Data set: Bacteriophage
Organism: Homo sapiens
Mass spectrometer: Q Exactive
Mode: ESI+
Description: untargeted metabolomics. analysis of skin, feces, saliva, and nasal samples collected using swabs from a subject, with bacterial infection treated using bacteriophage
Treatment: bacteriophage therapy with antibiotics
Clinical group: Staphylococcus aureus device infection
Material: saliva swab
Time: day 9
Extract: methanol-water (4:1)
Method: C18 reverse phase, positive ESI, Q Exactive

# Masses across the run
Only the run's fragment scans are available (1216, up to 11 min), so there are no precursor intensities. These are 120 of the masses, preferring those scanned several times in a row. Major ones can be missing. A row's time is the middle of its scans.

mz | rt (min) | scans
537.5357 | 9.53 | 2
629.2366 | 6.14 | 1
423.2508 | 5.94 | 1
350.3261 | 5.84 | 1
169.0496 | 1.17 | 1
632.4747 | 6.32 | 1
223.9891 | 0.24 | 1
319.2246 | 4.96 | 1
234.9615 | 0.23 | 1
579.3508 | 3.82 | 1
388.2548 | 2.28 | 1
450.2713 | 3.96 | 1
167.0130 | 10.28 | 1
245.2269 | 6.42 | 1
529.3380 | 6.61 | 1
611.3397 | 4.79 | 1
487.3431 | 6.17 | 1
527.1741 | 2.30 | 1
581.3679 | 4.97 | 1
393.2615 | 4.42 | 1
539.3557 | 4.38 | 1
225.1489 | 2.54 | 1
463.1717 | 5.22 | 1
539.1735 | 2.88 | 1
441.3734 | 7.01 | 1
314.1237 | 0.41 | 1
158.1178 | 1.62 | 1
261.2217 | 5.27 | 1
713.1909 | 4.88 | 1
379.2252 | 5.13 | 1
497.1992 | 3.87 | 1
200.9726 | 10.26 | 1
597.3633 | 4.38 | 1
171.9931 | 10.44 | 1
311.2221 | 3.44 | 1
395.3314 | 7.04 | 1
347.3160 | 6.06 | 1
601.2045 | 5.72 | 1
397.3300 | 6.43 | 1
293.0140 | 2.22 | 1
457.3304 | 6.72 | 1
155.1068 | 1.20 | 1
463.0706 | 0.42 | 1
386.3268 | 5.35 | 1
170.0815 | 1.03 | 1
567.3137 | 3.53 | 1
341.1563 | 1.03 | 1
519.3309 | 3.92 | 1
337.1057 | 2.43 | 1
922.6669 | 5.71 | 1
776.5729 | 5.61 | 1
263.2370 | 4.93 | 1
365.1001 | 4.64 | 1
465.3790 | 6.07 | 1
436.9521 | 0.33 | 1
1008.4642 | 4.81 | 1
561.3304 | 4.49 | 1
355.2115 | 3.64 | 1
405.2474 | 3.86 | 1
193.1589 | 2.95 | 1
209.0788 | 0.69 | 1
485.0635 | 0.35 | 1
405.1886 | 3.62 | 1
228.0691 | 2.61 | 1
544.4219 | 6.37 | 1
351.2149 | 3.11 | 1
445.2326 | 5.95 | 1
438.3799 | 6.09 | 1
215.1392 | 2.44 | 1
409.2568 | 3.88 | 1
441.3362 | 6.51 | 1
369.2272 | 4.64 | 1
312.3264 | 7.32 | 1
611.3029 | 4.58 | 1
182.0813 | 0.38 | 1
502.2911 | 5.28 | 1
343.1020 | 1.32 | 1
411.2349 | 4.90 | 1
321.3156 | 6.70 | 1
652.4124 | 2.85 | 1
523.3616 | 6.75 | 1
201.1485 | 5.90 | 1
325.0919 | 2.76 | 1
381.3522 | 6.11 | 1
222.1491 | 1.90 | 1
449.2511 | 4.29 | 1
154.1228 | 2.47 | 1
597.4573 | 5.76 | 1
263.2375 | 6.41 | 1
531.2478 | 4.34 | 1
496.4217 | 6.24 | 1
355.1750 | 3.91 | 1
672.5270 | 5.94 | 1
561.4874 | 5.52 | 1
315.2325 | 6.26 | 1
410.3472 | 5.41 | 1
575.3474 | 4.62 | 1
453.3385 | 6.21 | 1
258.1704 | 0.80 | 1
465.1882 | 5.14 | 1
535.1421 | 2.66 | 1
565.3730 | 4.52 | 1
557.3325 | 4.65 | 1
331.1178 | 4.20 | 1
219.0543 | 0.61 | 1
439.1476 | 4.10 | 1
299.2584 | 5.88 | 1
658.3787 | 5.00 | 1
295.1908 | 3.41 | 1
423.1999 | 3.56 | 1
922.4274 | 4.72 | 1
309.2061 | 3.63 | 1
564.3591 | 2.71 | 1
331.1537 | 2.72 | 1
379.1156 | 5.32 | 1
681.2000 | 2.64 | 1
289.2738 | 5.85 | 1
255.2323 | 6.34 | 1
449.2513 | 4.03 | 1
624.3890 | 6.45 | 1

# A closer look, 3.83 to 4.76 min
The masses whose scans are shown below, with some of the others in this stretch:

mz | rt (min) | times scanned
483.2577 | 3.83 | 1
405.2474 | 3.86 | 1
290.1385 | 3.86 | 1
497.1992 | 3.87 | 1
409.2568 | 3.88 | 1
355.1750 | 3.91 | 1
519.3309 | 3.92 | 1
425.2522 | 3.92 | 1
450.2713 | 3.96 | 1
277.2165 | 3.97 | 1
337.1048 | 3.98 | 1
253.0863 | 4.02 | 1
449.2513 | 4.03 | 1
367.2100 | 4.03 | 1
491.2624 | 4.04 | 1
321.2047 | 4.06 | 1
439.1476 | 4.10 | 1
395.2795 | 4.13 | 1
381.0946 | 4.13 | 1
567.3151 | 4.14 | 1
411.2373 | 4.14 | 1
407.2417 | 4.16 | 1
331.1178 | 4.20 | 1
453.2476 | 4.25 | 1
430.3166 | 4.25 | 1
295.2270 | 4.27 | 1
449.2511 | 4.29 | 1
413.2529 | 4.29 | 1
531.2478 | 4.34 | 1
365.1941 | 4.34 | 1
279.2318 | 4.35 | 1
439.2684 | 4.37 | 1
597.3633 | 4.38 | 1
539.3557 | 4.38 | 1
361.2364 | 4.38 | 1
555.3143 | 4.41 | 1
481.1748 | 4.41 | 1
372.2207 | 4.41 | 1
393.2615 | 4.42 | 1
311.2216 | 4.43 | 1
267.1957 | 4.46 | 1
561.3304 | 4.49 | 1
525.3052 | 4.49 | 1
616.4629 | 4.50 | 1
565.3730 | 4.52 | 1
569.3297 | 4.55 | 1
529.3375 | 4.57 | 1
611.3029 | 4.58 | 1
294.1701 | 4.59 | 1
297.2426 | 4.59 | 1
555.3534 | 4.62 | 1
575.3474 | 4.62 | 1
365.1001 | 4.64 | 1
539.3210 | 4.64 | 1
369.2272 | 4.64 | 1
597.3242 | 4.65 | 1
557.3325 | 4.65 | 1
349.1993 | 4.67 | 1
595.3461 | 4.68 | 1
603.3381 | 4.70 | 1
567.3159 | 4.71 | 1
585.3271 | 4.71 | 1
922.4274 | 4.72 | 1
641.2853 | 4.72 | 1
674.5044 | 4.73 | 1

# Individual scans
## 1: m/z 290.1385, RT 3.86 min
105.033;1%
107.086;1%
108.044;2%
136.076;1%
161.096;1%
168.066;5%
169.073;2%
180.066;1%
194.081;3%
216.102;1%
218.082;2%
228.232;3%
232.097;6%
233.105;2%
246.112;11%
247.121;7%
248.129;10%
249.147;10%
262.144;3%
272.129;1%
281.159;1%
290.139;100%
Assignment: Best ion formula, uncertain: C16H20NO4+.
Fragment ions:
290.139 = C16H20NO4+ precursor
272.129 = C16H18NO3+ (loss of H2O)
262.144 = C15H20NO3+ (loss of CO)
248.129 = C14H18NO3+ (loss of C2H2O)
247.121 = C14H17NO3+•
246.112 = C14H16NO3+ (loss of C2H4O)
233.105 = C13H15NO3+•
232.097 = C13H14NO3+ (loss of C3H6O)
218.082 = C12H12NO3+ (loss of C4H8O)
216.102 = C13H14NO2+ (loss of C3H6O2)
194.081 = C10H12NO3+ (loss of C6H8O)
180.066 = C9H10NO3+
169.073 = C8H11NO3+•
168.066 = C8H10NO3+
161.096 = C11H13O+
136.076 = C8H10NO+
108.044 = C6H6NO+
107.086 = C8H11+
105.033 = C7H5O+

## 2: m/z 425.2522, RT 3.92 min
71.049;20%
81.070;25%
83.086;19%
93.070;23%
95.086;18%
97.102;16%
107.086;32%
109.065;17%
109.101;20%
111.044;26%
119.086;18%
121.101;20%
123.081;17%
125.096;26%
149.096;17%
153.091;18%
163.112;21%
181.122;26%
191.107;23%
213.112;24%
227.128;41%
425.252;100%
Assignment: The ion is best explained as C23H37O7+.
Fragment ions:
425.252 = C23H37O7+ precursor
227.128 = C12H19O4+
213.112 = C11H17O4+
191.107 = C12H15O2+
181.122 = C11H17O2+
163.112 = C11H15O+
153.091 = C9H13O2+
149.096 = C10H13O+
125.096 = C8H13O+
123.081 = C8H11O+
121.101 = C9H13+
119.086 = C9H11+
111.044 = C6H7O2+
109.101 = C8H13+
109.065 = C7H9O+
107.086 = C8H11+
97.102 = C7H13+
95.086 = C7H11+
93.070 = C7H9+
83.086 = C6H11+
81.070 = C6H9+
71.049 = C4H7O+

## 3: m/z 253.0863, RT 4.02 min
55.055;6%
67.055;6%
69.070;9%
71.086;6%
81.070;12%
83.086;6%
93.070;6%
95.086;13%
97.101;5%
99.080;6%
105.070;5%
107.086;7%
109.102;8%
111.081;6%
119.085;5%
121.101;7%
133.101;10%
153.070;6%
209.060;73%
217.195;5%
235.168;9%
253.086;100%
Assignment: Composition C16H13O3+; not identified further.
Fragment ions:
253.086 = C16H13O3+ precursor
209.060 = C14H9O2+ (loss of C2H4O)
153.070 = C12H9+
105.070 = C8H9+
67.055 = C5H7+
55.055 = C4H7+

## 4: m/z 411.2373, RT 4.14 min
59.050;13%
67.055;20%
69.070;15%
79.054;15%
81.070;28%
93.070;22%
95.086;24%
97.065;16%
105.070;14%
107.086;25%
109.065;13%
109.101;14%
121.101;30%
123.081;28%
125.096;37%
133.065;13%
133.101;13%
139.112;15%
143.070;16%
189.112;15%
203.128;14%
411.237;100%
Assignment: Composition C22H35O7+; not identified further. Another ion of the same compound would help confirm this.
Fragment ions:
411.237 = C22H35O7+ precursor
203.128 = C10H19O4+
189.112 = C9H17O4+
143.070 = C7H11O3+
139.112 = C9H15O+
133.101 = C10H13+
133.065 = C9H9O+
125.096 = C8H13O+
123.081 = C8H11O+
121.101 = C9H13+
109.101 = C8H13+
109.065 = C7H9O+
107.086 = C8H11+
105.070 = C8H9+
97.065 = C6H9O+
95.086 = C7H11+
93.070 = C7H9+
81.070 = C6H9+
79.054 = C6H7+
69.070 = C5H9+
67.055 = C5H7+
59.050 = C3H7O+

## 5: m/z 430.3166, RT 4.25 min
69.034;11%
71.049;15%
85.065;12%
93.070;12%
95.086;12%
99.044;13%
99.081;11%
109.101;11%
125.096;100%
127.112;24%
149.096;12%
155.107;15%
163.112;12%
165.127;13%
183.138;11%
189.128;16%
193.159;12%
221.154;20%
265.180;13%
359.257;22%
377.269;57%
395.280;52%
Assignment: Likely formula C23H40O6 ([M+NH4]+, ion C23H44NO6+).
Fragment ions:
395.280 = C23H39O5+ (loss of H2O + NH3)
377.269 = C23H37O4+ (loss of 2 H2O + NH3)
359.257 = C23H35O3+
221.154 = C14H21O2+
193.159 = C13H21O+
189.128 = C13H17O+
183.138 = C11H19O2+
165.127 = C11H17O+
163.112 = C11H15O+
155.107 = C9H15O2+
149.096 = C10H13O+
127.112 = C8H15O+
125.096 = C8H13O+
109.101 = C8H13+
99.081 = C6H11O+
99.044 = C5H7O2+
95.086 = C7H11+
93.070 = C7H9+
85.065 = C5H9O+
71.049 = C4H7O+
69.034 = C4H5O+

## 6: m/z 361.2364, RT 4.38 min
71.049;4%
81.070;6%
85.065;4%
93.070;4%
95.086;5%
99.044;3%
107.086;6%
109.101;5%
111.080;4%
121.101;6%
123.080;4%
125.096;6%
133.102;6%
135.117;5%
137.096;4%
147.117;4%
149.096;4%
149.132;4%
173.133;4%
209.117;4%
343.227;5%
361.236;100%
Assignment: Composition C22H33O4+; not identified further.
Fragment ions:
361.236 = C22H33O4+ precursor
343.227 = C22H31O3+ (loss of H2O)
209.117 = C12H17O3+
173.133 = C13H17+
149.132 = C11H17+
149.096 = C10H13O+
147.117 = C11H15+
137.096 = C9H13O+
135.117 = C10H15+
133.102 = C10H13+
125.096 = C8H13O+
123.080 = C8H11O+
121.101 = C9H13+
111.080 = C7H11O+
109.101 = C8H13+
107.086 = C8H11+
99.044 = C5H7O2+
95.086 = C7H11+
93.070 = C7H9+
85.065 = C5H9O+
81.070 = C6H9+
71.049 = C4H7O+

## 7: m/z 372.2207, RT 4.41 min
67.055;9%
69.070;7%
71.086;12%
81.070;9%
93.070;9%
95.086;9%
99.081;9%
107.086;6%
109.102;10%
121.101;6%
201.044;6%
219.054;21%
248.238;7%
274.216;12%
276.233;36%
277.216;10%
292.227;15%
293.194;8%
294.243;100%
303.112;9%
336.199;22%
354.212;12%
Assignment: Composition C19H34NO4S+; not identified further.
Fragment ions:
336.199 = C19H30NO2S+ (loss of 2 H2O)
294.243 = C18H32NO2+ (loss of CH2O2S)
293.194 = C18H29OS+ (loss of CH5NO3)
292.227 = C18H30NO2+ (loss of CH4O2S)
277.216 = C18H29O2+ (loss of CH5NO2S)
276.233 = C18H30NO+ (loss of CH4O3S)
274.216 = C18H28NO+
248.238 = C17H30N+
121.101 = C9H13+
109.102 = C8H13+
107.086 = C8H11+
99.081 = C6H11O+
95.086 = C7H11+
93.070 = C7H9+
81.070 = C6H9+
71.086 = C5H11+
69.070 = C5H9+
67.055 = C5H7+

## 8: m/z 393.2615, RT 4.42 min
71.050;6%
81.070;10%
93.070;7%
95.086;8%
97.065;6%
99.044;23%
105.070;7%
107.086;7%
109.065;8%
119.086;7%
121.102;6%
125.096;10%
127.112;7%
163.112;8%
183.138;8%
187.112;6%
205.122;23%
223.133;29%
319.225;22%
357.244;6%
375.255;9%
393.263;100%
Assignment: Composition C23H37O5+; not identified further.
Fragment ions:
393.263 = C23H37O5+ precursor
375.255 = C23H35O4+ (loss of H2O)
357.244 = C23H33O3+ (loss of 2 H2O)
223.133 = C13H19O3+
205.122 = C13H17O2+
187.112 = C13H15O+
183.138 = C11H19O2+
163.112 = C11H15O+
127.112 = C8H15O+
125.096 = C8H13O+
121.102 = C9H13+
119.086 = C9H11+
109.065 = C7H9O+
107.086 = C8H11+
105.070 = C8H9+
99.044 = C5H7O2+
97.065 = C6H9O+
95.086 = C7H11+
93.070 = C7H9+
81.070 = C6H9+
71.050 = C4H7O+

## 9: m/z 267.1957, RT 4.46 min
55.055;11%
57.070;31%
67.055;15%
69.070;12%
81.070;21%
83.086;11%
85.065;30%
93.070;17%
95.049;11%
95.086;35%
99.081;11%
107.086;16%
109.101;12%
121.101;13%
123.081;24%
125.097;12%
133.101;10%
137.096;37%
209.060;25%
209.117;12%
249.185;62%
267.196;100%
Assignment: Level 3: related to FA 18:3;O, with -C2H4 (-28.0313 Da). That gives C16H26O3 ([M+H]+). Most simply C2H4 fewer (chain two carbons shorter), position undetermined. The scaffold is a hypothesis.
Fragment ions:
267.196 = C16H27O3+ precursor
249.185 = C16H25O2+ (loss of H2O)
137.096 = C9H13O+
133.101 = C10H13+
125.097 = C8H13O+
123.081 = C8H11O+
121.101 = C9H13+
109.101 = C8H13+
107.086 = C8H11+
99.081 = C6H11O+
95.086 = C7H11+
95.049 = C6H7O+
93.070 = C7H9+
85.065 = C5H9O+
83.086 = C6H11+
81.070 = C6H9+
69.070 = C5H9+
67.055 = C5H7+
57.070 = C4H9+
55.055 = C4H7+

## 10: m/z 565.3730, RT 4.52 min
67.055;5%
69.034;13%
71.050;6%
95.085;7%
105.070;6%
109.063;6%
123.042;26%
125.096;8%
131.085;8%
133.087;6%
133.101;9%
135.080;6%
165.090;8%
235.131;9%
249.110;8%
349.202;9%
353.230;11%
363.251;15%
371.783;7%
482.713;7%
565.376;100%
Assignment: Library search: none. No formula scored well. By mass alone: 135.080 C9H11O+, 133.101 C10H13+, 131.085 C10H11+, 105.070 C8H9+, 95.085 C7H11+, 71.050 C4H7O+, 69.034 C4H5O+, 67.055 C5H7+.

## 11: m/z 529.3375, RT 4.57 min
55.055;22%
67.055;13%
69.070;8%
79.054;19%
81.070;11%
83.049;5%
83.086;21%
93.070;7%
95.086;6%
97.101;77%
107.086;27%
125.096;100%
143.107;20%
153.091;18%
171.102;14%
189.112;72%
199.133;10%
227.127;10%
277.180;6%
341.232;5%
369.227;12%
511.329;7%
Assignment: Best ion formula, uncertain: C28H49O9+. Another ion of the same compound would help confirm this.
Fragment ions:
511.329 = C28H47O8+ (loss of H2O)
369.227 = C20H33O6+
341.232 = C19H33O5+
277.180 = C17H25O3+
227.127 = C12H19O4+
199.133 = C11H19O3+
189.112 = C9H17O4+
171.102 = C9H15O3+
153.091 = C9H13O2+
143.107 = C8H15O2+
125.096 = C8H13O+
107.086 = C8H11+
97.101 = C7H13+
95.086 = C7H11+
93.070 = C7H9+
83.086 = C6H11+
83.049 = C5H7O+
81.070 = C6H9+
79.054 = C6H7+
69.070 = C5H9+
67.055 = C5H7+
55.055 = C4H7+

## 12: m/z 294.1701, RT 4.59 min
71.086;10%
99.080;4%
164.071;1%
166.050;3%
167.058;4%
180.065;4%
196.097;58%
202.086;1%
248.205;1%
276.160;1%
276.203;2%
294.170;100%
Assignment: Composition C16H24NO4+; not identified further.
Fragment ions:
294.170 = C16H24NO4+ precursor
196.097 = C10H14NO3+ (loss of C6H10O)
180.065 = C9H10NO3+
166.050 = C8H8NO3+
99.080 = C6H11O+
71.086 = C5H11+

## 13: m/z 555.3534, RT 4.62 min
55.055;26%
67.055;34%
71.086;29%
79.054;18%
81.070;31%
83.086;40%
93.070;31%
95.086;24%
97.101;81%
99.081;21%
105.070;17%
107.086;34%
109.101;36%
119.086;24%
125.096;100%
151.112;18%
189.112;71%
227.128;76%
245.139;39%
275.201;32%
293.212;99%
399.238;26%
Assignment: Best ion formula, uncertain: C30H51O9+.
Fragment ions:
399.238 = C21H35O7+
293.212 = C18H29O3+
275.201 = C18H27O2+
245.139 = C12H21O5+
227.128 = C12H19O4+
189.112 = C9H17O4+
151.112 = C10H15O+
125.096 = C8H13O+
119.086 = C9H11+
109.101 = C8H13+
107.086 = C8H11+
105.070 = C8H9+
99.081 = C6H11O+
97.101 = C7H13+
95.086 = C7H11+
93.070 = C7H9+
83.086 = C6H11+
81.070 = C6H9+
79.054 = C6H7+
71.086 = C5H11+
67.055 = C5H7+
55.055 = C4H7+

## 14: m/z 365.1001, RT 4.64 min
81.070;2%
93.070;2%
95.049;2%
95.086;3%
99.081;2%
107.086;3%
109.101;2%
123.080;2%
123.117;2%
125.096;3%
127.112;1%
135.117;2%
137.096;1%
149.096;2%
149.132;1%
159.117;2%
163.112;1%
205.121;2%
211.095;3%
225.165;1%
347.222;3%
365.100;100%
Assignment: Best ion formula, uncertain: C19H18NaO6+.
Fragment ions:
365.100 = C19H18NaO6+ precursor
163.112 = C11H15O+
159.117 = C12H15+
149.096 = C10H13O+
137.096 = C9H13O+
125.096 = C8H13O+
123.080 = C8H11O+
109.101 = C8H13+
107.086 = C8H11+
99.081 = C6H11O+
95.086 = C7H11+
95.049 = C6H7O+
93.070 = C7H9+
81.070 = C6H9+

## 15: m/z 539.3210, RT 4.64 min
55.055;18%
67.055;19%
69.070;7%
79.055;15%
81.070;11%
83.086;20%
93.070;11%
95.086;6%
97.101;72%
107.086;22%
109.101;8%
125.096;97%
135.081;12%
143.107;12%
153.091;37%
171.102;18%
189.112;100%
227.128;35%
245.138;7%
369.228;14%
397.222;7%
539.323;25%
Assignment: Best ion formula, uncertain: C29H47O9+. Another ion of the same compound would help confirm this.
Fragment ions:
539.323 = C29H47O9+ precursor
397.222 = C21H33O7+
369.228 = C20H33O6+
245.138 = C12H21O5+
227.128 = C12H19O4+
189.112 = C9H17O4+
171.102 = C9H15O3+
153.091 = C9H13O2+
143.107 = C8H15O2+
135.081 = C9H11O+
125.096 = C8H13O+
109.101 = C8H13+
107.086 = C8H11+
97.101 = C7H13+
95.086 = C7H11+
93.070 = C7H9+
83.086 = C6H11+
81.070 = C6H9+
79.055 = C6H7+
69.070 = C5H9+
67.055 = C5H7+
55.055 = C4H7+

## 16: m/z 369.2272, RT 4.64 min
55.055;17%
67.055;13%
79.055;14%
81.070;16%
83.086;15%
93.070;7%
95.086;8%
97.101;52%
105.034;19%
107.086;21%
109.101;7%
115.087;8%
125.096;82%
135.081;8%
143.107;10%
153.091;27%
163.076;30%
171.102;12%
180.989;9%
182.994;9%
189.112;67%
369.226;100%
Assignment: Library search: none. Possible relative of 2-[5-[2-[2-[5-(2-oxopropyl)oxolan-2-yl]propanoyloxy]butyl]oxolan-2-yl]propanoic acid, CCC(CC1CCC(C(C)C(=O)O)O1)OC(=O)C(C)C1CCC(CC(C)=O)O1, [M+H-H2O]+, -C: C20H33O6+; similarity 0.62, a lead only. Tentative formulas, best first: C20H33O6+, score 0.81. Under C20H33O6+: peaks explained: 189.112 C9H17O4+, 171.102 C9H15O3+, 163.076 C10H11O2+, 153.091 C9H13O2+, 143.107 C8H15O2+, 135.081 C9H11O+, 125.096 C8H13O+, 109.101 C8H13+, 107.086 C8H11+, 105.034 C7H5O+, 97.101 C7H13+, 95.086 C7H11+, 93.070 C7H9+, 83.086 C6H11+, 81.070 C6H9+, 79.055 C6H7+, 67.055 C5H7+, 55.055 C4H7+.

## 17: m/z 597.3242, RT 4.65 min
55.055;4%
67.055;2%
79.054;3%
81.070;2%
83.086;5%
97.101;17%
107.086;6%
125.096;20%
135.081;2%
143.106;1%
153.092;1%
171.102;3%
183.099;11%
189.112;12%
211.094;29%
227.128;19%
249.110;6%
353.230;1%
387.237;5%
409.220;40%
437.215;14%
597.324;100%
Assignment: Best ion formula, uncertain: C29H50NaO11+.
Fragment ions:
597.324 = C29H50NaO11+ precursor
437.215 = C21H34NaO8+
409.220 = C20H34NaO7+
249.110 = C12H18NaO4+
227.128 = C12H19O4+
211.094 = C9H16NaO4+
189.112 = C9H17O4+
183.099 = C8H16NaO3+
171.102 = C9H15O3+
135.081 = C9H11O+
125.096 = C8H13O+
107.086 = C8H11+
97.101 = C7H13+
83.086 = C6H11+
81.070 = C6H9+
79.054 = C6H7+
67.055 = C5H7+
55.055 = C4H7+

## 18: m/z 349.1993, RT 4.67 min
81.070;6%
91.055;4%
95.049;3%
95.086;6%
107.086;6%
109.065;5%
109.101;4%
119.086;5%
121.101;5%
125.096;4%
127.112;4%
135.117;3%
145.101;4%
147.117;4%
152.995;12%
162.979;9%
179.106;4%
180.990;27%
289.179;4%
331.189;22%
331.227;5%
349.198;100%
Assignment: Likely formula C18H30O5 ([M+Na]+, ion C18H30NaO5+).
Fragment ions:
349.198 = C18H30NaO5+ precursor
331.189 = C18H28NaO4+ (loss of H2O)
147.117 = C11H15+
145.101 = C11H13+
135.117 = C10H15+
127.112 = C8H15O+
125.096 = C8H13O+
121.101 = C9H13+
119.086 = C9H11+
109.101 = C8H13+
109.065 = C7H9O+
107.086 = C8H11+
95.086 = C7H11+
95.049 = C6H7O+
91.055 = C7H7+
81.070 = C6H9+

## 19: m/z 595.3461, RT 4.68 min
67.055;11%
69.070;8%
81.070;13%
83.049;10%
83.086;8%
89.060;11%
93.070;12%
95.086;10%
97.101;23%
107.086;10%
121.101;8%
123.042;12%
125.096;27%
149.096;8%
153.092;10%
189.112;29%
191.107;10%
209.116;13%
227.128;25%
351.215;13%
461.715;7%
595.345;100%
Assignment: Best ion formula, uncertain: C32H51O10+.
Fragment ions:
595.345 = C32H51O10+ precursor
227.128 = C12H19O4+
191.107 = C12H15O2+
189.112 = C9H17O4+
153.092 = C9H13O2+
149.096 = C10H13O+
125.096 = C8H13O+
121.101 = C9H13+
107.086 = C8H11+
97.101 = C7H13+
95.086 = C7H11+
93.070 = C7H9+
89.060 = C4H9O2+
83.086 = C6H11+
83.049 = C5H7O+
81.070 = C6H9+
69.070 = C5H9+
67.055 = C5H7+

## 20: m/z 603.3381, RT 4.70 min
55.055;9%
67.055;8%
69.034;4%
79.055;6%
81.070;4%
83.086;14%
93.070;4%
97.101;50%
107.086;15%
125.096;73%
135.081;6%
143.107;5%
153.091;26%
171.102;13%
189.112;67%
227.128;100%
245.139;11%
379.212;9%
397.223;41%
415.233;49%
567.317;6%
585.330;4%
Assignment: Best ion formula, uncertain: C30H51O12+.
Fragment ions:
585.330 = C30H49O11+ (loss of H2O)
567.317 = C30H47O10+ (loss of 2 H2O)
415.233 = C21H35O8+
397.223 = C21H33O7+
379.212 = C21H31O6+
245.139 = C12H21O5+
227.128 = C12H19O4+
189.112 = C9H17O4+
171.102 = C9H15O3+
153.091 = C9H13O2+
143.107 = C8H15O2+
135.081 = C9H11O+
125.096 = C8H13O+
107.086 = C8H11+
97.101 = C7H13+
93.070 = C7H9+
83.086 = C6H11+
79.055 = C6H7+
67.055 = C5H7+
55.055 = C4H7+

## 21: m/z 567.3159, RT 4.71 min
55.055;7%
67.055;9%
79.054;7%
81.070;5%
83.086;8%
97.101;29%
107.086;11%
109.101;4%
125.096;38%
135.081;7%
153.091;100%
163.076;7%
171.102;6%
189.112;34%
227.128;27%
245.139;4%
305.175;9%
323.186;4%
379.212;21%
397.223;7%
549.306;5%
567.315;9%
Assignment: Best ion formula, uncertain: C30H47O10+. Another ion of the same compound would help confirm this.
Fragment ions:
567.315 = C30H47O10+ precursor
549.306 = C30H45O9+ (loss of H2O)
397.223 = C21H33O7+
379.212 = C21H31O6+
305.175 = C18H25O4+
227.128 = C12H19O4+
189.112 = C9H17O4+
171.102 = C9H15O3+
163.076 = C10H11O2+
153.091 = C9H13O2+
135.081 = C9H11O+
125.096 = C8H13O+
107.086 = C8H11+
97.101 = C7H13+
83.086 = C6H11+
81.070 = C6H9+
79.054 = C6H7+
67.055 = C5H7+
55.055 = C4H7+

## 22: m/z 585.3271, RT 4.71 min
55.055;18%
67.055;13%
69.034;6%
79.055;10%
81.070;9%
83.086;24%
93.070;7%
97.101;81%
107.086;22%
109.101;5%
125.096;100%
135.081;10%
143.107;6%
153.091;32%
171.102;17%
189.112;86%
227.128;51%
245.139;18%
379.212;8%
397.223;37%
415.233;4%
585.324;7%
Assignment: Best ion formula, uncertain: C30H49O11+.
Fragment ions:
585.324 = C30H49O11+ precursor
415.233 = C21H35O8+
397.223 = C21H33O7+
379.212 = C21H31O6+
245.139 = C12H21O5+
227.128 = C12H19O4+
189.112 = C9H17O4+
171.102 = C9H15O3+
153.091 = C9H13O2+
143.107 = C8H15O2+
135.081 = C9H11O+
125.096 = C8H13O+
109.101 = C8H13+
107.086 = C8H11+
97.101 = C7H13+
93.070 = C7H9+
83.086 = C6H11+
81.070 = C6H9+
79.055 = C6H7+
69.034 = C4H5O+
67.055 = C5H7+
55.055 = C4H7+

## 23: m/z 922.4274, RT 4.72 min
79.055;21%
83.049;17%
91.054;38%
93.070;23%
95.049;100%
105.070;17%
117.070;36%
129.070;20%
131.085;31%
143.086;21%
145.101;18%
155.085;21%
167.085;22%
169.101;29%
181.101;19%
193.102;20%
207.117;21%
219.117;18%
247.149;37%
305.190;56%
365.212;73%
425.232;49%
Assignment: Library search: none. No formula scored well. By mass alone: 169.101 C13H13+, 155.085 C12H11+, 145.101 C11H13+, 143.086 C11H11+, 131.085 C10H11+, 129.070 C10H9+, 117.070 C9H9+, 105.070 C8H9+, 95.049 C6H7O+, 93.070 C7H9+, 91.054 C7H7+, 83.049 C5H7O+, 79.055 C6H7+. Often a marker: 91.054 (benzyl or tropylium); isomers are possible.

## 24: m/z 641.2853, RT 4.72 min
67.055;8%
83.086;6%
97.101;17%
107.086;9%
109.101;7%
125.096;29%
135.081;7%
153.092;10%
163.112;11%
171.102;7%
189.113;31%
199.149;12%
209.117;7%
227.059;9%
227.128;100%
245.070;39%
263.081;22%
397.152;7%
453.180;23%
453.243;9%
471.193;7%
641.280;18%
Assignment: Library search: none. Tentative formulas, best first: C29H45N4O10S+, score 0.14. By mass alone: 171.102 C9H15O3+, 163.112 C11H15O+, 153.092 C9H13O2+, 135.081 C9H11O+, 125.096 C8H13O+, 109.101 C8H13+, 107.086 C8H11+, 97.101 C7H13+, 83.086 C6H11+, 67.055 C5H7+.

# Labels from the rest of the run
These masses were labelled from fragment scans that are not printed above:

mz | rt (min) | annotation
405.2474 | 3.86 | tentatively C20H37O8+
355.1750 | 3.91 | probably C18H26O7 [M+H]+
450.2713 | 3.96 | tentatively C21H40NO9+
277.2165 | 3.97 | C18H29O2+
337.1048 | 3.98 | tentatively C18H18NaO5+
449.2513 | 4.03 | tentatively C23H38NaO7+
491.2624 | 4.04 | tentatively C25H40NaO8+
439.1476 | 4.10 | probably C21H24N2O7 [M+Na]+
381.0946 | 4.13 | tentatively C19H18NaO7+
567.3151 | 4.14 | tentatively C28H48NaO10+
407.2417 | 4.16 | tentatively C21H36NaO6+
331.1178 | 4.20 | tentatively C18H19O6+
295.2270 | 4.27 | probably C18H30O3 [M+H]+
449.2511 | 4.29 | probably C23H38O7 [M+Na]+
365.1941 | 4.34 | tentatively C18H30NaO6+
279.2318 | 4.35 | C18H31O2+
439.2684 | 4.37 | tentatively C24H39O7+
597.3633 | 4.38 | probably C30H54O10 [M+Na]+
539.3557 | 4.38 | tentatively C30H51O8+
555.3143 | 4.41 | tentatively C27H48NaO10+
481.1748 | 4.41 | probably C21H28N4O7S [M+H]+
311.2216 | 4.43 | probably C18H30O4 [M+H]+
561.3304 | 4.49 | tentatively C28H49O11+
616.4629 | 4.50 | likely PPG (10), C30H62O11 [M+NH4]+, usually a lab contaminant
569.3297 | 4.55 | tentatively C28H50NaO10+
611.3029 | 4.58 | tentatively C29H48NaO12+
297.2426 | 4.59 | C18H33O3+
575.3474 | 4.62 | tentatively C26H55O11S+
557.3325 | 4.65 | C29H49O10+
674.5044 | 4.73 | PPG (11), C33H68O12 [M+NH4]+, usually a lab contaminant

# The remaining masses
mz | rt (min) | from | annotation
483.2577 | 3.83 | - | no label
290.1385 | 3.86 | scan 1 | tentatively C16H20NO4+
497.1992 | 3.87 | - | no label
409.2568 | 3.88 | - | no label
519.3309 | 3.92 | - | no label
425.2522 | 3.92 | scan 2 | C23H37O7+
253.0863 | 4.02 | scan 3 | C16H13O3+
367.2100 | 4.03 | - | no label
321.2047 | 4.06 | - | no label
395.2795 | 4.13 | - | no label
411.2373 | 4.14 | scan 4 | probably C22H35O7+
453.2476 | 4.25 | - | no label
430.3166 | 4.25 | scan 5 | probably C23H40O6 [M+NH4]+
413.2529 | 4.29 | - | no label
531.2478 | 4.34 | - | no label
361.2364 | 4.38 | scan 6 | C22H33O4+
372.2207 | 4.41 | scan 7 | C19H34NO4S+
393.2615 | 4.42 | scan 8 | C23H37O5+
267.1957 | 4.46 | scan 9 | probably C16H26O3 [M+H]+
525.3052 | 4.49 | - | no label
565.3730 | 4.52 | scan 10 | no label
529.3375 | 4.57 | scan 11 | tentatively C28H49O9+
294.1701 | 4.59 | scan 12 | C16H24NO4+
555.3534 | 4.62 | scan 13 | tentatively C30H51O9+
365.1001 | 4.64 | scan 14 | tentatively C19H18NaO6+
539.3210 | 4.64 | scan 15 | tentatively C29H47O9+
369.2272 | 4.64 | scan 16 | no label
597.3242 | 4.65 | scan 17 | tentatively C29H50NaO11+
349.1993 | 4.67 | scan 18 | probably C18H30O5 [M+Na]+
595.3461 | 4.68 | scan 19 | tentatively C32H51O10+
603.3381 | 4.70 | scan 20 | tentatively C30H51O12+
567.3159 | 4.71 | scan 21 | tentatively C30H47O10+
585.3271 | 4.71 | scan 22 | tentatively C30H49O11+
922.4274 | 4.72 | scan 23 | no label
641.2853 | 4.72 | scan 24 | no label